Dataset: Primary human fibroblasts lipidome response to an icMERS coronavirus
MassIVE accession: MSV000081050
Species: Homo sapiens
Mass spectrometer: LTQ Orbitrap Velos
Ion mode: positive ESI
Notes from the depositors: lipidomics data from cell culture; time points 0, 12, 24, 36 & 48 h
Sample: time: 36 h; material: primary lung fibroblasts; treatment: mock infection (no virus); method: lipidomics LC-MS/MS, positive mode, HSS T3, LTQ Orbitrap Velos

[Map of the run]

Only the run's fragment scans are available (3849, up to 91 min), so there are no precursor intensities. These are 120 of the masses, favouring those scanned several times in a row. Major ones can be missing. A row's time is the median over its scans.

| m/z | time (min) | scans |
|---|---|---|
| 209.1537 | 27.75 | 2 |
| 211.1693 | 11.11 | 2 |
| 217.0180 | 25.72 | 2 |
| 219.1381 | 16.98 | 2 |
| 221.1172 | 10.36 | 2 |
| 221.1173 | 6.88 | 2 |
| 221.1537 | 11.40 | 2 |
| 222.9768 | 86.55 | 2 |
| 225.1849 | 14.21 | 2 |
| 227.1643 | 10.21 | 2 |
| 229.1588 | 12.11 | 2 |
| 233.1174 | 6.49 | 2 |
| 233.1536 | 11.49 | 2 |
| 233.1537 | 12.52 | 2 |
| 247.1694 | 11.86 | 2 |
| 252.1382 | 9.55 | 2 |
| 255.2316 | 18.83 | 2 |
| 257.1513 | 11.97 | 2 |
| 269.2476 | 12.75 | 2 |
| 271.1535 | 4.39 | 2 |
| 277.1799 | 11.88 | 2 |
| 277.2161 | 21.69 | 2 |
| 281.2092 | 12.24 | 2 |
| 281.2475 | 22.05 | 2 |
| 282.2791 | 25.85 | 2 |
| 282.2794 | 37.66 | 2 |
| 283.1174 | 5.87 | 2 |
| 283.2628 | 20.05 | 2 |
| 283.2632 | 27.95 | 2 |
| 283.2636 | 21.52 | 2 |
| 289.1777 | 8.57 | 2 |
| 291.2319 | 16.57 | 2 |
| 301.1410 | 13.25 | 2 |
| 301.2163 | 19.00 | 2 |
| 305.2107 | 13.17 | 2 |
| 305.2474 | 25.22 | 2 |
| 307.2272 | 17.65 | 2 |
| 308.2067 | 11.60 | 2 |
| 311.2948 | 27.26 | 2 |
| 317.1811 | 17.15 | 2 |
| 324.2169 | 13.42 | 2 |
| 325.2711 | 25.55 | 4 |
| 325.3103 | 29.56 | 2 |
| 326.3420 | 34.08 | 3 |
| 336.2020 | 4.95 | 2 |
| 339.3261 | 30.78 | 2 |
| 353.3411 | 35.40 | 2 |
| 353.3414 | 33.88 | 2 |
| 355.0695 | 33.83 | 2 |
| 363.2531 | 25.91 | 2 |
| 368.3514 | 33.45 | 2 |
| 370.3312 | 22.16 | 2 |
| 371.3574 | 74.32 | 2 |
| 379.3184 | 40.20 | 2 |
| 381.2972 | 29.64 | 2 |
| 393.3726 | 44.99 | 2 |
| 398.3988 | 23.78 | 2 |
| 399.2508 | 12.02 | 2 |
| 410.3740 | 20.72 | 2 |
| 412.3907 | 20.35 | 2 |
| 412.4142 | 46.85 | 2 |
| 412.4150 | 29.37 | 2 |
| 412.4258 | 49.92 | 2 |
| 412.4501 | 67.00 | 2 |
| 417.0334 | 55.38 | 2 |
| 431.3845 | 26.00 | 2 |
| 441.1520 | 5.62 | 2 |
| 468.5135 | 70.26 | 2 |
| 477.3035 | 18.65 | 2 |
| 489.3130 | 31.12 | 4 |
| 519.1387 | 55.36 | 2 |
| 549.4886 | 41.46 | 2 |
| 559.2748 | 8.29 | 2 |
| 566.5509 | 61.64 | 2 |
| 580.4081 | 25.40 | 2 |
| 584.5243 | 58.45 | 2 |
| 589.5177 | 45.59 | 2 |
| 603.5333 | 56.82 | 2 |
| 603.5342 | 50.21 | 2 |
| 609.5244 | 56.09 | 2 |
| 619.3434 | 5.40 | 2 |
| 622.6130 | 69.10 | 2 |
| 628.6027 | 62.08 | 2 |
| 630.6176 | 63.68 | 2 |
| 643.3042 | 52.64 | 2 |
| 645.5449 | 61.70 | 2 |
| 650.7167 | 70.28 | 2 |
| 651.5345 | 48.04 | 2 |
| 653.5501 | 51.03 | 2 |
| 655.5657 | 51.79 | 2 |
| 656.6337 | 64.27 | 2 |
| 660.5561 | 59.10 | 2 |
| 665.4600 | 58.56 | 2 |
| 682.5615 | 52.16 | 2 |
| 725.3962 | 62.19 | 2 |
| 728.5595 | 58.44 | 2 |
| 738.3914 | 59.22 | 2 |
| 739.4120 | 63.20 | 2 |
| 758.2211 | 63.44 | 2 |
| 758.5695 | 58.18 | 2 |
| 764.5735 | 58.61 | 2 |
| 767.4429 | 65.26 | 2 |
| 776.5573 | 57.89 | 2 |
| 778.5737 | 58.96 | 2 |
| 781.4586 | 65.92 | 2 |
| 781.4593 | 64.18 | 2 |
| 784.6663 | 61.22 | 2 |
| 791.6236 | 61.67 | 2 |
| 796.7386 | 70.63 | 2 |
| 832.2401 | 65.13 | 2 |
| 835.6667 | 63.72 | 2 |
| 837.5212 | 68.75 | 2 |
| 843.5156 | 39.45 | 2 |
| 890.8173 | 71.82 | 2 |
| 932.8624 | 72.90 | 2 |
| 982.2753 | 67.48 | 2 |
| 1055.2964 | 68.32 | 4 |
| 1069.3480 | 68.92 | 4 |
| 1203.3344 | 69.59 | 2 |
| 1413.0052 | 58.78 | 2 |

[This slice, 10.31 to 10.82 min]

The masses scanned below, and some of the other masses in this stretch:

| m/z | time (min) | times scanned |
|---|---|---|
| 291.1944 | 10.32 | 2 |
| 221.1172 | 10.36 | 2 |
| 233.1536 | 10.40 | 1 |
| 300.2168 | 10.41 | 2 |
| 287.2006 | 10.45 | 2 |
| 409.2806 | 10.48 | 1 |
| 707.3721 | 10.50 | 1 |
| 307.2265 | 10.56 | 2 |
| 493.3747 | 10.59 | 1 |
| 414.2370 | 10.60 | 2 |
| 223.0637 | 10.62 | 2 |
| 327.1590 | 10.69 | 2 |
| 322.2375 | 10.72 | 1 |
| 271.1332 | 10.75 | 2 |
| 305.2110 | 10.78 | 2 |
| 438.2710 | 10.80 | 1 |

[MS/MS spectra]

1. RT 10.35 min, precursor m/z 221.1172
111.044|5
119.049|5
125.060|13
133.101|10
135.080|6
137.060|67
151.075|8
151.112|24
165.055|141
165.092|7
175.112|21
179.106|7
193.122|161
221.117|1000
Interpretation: The ion is C13H17O3+.
Annotated peaks:
- m/z 125.060 C7H9O2+ loss of C6H8O
- m/z 133.101 C10H13+ loss of C3H4O3
- m/z 137.060 C8H9O2+ loss of C5H8O
- m/z 151.075 C9H11O2+ loss of C4H6O
- m/z 151.112 C10H15O+ loss of C3H2O2
- m/z 165.055 C9H9O3+ loss of C4H8
- m/z 165.092 C10H13O2+ loss of C3H4O
- m/z 175.112 C12H15O+ loss of CH2O2
- m/z 179.106 C11H15O2+ loss of C2H2O
- m/z 193.122 C12H17O2+ loss of CO
- m/z 221.117 C13H17O3+ precursor

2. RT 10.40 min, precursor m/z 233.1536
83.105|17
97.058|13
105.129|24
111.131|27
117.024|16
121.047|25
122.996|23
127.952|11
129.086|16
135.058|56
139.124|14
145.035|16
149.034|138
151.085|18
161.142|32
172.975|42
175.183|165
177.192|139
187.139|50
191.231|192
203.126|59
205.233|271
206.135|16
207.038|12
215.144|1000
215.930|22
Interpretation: The ion is C15H21O2+.
Annotated peaks:
- m/z 215.144 C15H19O+ loss of H2O

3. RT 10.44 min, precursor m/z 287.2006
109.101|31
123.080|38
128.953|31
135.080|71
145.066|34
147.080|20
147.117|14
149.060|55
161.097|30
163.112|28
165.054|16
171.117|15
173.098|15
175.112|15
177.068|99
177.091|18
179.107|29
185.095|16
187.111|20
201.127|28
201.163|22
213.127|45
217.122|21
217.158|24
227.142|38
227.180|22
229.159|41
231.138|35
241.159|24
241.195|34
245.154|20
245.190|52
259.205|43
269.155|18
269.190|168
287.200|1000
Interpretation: The ion is C19H27O2+.
Annotated peaks:
- m/z 109.101 C8H13+ loss of C11H14O2
- m/z 123.080 C8H11O+ loss of C11H16O
- m/z 135.080 C9H11O+ loss of C10H16O
- m/z 145.066 C10H9O+ loss of C9H18O
- m/z 147.080 C10H11O+ loss of C9H16O
- m/z 147.117 C11H15+ loss of C8H12O2
- m/z 149.060 C9H9O2+ loss of C10H18
- m/z 161.097 C11H13O+ loss of C8H14O
- m/z 163.112 C11H15O+ loss of C8H12O
- m/z 171.117 C13H15+ loss of C6H12O2
- m/z 175.112 C12H15O+ loss of C7H12O
- m/z 177.091 C11H13O2+ loss of C8H14
- m/z 179.107 C11H15O2+ loss of C8H12
- m/z 185.095 C13H13O+ loss of C6H14O
- m/z 187.111 C13H15O+ loss of C6H12O
- m/z 201.127 C14H17O+ loss of C5H10O
- m/z 201.163 C15H21+ loss of C4H6O2
- m/z 213.127 C15H17O+ loss of C4H10O
- m/z 217.122 C14H17O2+ loss of C5H10
- m/z 217.158 C15H21O+ loss of C4H6O
- m/z 227.142 C16H19O+ loss of C3H8O
- m/z 227.180 C17H23+ loss of C2H4O2
- m/z 229.159 C16H21O+ loss of C3H6O
- m/z 231.138 C15H19O2+ loss of C4H8
- m/z 241.159 C17H21O+ loss of C2H6O
- m/z 241.195 C18H25+ loss of CH2O2
- m/z 245.154 C16H21O2+ loss of C3H6
- m/z 245.190 C17H25O+ loss of C2H2O
- m/z 259.205 C18H27O+ loss of CO
- m/z 269.190 C19H25O+ loss of H2O
- m/z 287.200 C19H27O2+ precursor

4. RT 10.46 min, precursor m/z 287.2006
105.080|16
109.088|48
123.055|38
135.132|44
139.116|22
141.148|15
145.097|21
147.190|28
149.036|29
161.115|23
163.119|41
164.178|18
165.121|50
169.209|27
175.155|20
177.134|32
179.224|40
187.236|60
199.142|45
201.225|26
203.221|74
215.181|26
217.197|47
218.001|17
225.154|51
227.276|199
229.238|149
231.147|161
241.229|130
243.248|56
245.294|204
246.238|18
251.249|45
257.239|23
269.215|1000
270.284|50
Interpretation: The ion is C19H27O2+. A better scan would help confirm this. Much of the strong signal is not assigned to this ion.

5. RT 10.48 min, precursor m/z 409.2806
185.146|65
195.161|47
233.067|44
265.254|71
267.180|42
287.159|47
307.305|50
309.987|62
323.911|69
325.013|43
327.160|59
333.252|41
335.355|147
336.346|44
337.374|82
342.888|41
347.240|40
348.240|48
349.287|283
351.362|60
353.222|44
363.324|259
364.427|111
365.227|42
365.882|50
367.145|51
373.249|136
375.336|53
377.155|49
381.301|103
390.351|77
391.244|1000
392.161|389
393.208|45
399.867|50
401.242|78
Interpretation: Tentative composition C21H37N4O4+. Another ion of the same compound would help confirm this.

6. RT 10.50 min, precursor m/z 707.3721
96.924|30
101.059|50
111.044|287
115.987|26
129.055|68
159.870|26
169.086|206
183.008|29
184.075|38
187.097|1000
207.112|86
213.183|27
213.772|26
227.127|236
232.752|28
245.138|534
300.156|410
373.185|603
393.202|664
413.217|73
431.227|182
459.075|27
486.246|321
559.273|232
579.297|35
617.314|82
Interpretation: Fragments with one fitting formula: 129.055 C6H9O3+, 111.044 C6H7O2+.

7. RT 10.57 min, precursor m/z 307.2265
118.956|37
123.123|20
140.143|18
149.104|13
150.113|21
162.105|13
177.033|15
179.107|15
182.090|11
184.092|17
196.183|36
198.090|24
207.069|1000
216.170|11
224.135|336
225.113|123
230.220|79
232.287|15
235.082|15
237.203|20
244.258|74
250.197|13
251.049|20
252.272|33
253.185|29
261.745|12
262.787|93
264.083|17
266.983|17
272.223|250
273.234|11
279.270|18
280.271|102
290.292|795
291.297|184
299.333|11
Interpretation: The ion is C19H31O3+. A better scan would help confirm this. Much of the strong signal is not assigned to this ion.

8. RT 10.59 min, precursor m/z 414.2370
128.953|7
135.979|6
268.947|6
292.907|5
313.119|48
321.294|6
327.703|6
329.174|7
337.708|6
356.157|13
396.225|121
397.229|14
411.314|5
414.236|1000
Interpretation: Likely formula C21H33N3O4 ([M+Na]+, ion C21H33N3NaO4+). Class: Benzene and substituted derivatives. Another ion of the same compound would help confirm this.
Annotated peaks:
- m/z 329.174 C20H25O4+
- m/z 356.157 C17H23N3NaO4+ loss of C4H10
- m/z 396.225 C21H31N3NaO3+ loss of H2O
- m/z 414.236 C21H33N3NaO4+ precursor

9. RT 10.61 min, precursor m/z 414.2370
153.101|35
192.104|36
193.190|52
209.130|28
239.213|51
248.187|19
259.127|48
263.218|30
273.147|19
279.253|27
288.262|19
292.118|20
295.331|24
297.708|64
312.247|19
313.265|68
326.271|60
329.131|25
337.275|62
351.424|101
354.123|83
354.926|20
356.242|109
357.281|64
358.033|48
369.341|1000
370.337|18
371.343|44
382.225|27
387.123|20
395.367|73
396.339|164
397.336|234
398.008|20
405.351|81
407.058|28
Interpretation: Tentative composition C21H33N3NaO4+. Another ion of the same compound would help confirm this. Much of the strong signal is not assigned to this ion.

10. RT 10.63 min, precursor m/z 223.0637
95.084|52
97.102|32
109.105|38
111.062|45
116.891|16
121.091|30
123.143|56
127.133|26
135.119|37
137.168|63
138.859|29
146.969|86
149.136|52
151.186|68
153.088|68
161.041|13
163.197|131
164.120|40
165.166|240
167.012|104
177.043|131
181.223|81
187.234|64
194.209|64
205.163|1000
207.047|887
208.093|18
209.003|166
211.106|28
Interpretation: Reads as siloxane background ion. A better scan would help confirm this.

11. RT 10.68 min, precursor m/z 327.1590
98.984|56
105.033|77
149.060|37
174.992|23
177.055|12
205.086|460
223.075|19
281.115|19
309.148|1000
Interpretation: The ion is C20H23O4+. Class: Organooxygen compounds.
Annotated peaks:
- m/z 105.033 C7H5O+
- m/z 205.086 C12H13O3+ loss of C8H10O
- m/z 309.148 C20H21O3+ loss of H2O

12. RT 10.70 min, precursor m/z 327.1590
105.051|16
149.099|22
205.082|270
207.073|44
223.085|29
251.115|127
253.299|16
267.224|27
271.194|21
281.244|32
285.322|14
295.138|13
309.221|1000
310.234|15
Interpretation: The ion is C20H23O4+. A better scan would help confirm this. Much of the strong signal is not assigned to this ion.

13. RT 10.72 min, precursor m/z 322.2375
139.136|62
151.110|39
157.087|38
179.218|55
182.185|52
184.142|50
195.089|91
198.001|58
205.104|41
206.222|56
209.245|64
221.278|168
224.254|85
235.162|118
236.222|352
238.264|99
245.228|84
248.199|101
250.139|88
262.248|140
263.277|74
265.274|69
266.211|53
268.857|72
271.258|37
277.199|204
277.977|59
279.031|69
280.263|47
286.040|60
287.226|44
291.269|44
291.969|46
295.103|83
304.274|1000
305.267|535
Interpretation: Tentative composition C19H32NO3+. Much of the strong signal is not assigned to this ion.

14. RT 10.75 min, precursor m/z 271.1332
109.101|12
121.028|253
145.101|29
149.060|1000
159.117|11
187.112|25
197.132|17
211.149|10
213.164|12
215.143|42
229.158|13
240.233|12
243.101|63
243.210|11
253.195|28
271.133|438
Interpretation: Likely bis(4-ethoxyphenyl)methanone, CCOc1ccc(C(=O)c2ccc(OCC)cc2)cc1 (C17H18O3, [M+H]+). Class: Benzene and substituted derivatives.
Annotated peaks:
- m/z 121.028 C7H5O2+ loss of C10H14O
- m/z 149.060 C9H9O2+ loss of C8H10O
- m/z 215.143 C15H19O+ loss of C2O2
- m/z 243.101 C15H15O3+ loss of C2H4
- m/z 271.133 C17H19O3+ precursor
Ranked candidates for C17H18O3 [M+H]+:
- bis(4-ethoxyphenyl)methanone, CCOc1ccc(C(=O)c2ccc(OCC)cc2)cc1 0.74
- bis(3-ethyl-4-hydroxyphenyl)methanone, CCc1cc(C(=O)c2ccc(O)c(CC)c2)ccc1O 0.03
- not listed 0.23

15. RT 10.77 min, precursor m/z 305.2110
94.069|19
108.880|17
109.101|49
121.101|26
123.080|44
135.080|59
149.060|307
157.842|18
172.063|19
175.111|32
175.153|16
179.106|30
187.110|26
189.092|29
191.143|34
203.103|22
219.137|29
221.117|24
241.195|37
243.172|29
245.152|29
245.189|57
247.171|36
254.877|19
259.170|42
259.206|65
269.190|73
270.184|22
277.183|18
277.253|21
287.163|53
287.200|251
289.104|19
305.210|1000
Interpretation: The ion is C19H29O3+.
Annotated peaks:
- m/z 109.101 C8H13+ loss of C11H16O3
- m/z 121.101 C9H13+ loss of C10H16O3
- m/z 123.080 C8H11O+ loss of C11H18O2
- m/z 135.080 C9H11O+ loss of C10H18O2
- m/z 149.060 C9H9O2+ loss of C10H20O
- m/z 175.111 C12H15O+ loss of C7H14O2
- m/z 179.106 C11H15O2+ loss of C8H14O
- m/z 189.092 C12H13O2+ loss of C7H16O
- m/z 191.143 C13H19O+ loss of C6H10O2
- m/z 221.117 C13H17O3+ loss of C6H12
- m/z 241.195 C18H25+ loss of CH2O2 + H2O
- m/z 245.152 C16H21O2+ loss of C3H8O
- m/z 245.189 C17H25O+ loss of C2H4O2
- m/z 259.206 C18H27O+ loss of CH2O2
- m/z 269.190 C19H25O+ loss of 2 H2O
- m/z 287.200 C19H27O2+ loss of H2O
- m/z 305.210 C19H29O3+ precursor

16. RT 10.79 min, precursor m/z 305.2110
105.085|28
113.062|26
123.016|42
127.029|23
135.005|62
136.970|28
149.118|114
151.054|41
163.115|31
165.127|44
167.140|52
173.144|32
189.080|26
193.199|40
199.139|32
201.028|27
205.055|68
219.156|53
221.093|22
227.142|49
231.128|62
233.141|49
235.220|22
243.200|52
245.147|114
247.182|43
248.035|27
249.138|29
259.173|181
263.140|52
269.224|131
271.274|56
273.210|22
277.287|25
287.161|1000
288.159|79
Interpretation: Tentative composition C19H29O3+. Much of the strong signal is not assigned to this ion.

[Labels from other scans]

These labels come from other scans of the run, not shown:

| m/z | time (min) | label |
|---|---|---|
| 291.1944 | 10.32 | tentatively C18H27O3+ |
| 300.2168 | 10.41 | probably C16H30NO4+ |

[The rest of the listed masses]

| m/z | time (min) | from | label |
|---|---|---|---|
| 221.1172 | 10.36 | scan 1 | C13H17O3+ |
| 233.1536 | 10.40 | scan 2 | C15H21O2+ |
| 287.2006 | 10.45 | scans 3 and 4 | C19H27O2+ |
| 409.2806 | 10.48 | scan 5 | tentatively C21H37N4O4+ |
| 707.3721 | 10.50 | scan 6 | unknown |
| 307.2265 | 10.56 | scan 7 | probably C19H31O3+ (the spectrum may be mixed) |
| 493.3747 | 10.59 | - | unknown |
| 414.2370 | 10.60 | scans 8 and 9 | probably C21H33N3O4 [M+Na]+ |
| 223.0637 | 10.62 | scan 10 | probably a siloxane background ion |
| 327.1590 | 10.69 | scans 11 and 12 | C20H23O4+ |
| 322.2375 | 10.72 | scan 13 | tentatively C19H32NO3+ (the spectrum may be mixed) |
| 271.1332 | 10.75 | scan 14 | likely bis(4-ethoxyphenyl)methanone, C17H18O3 [M+H]+ |
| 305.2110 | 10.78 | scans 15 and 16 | C19H29O3+ |
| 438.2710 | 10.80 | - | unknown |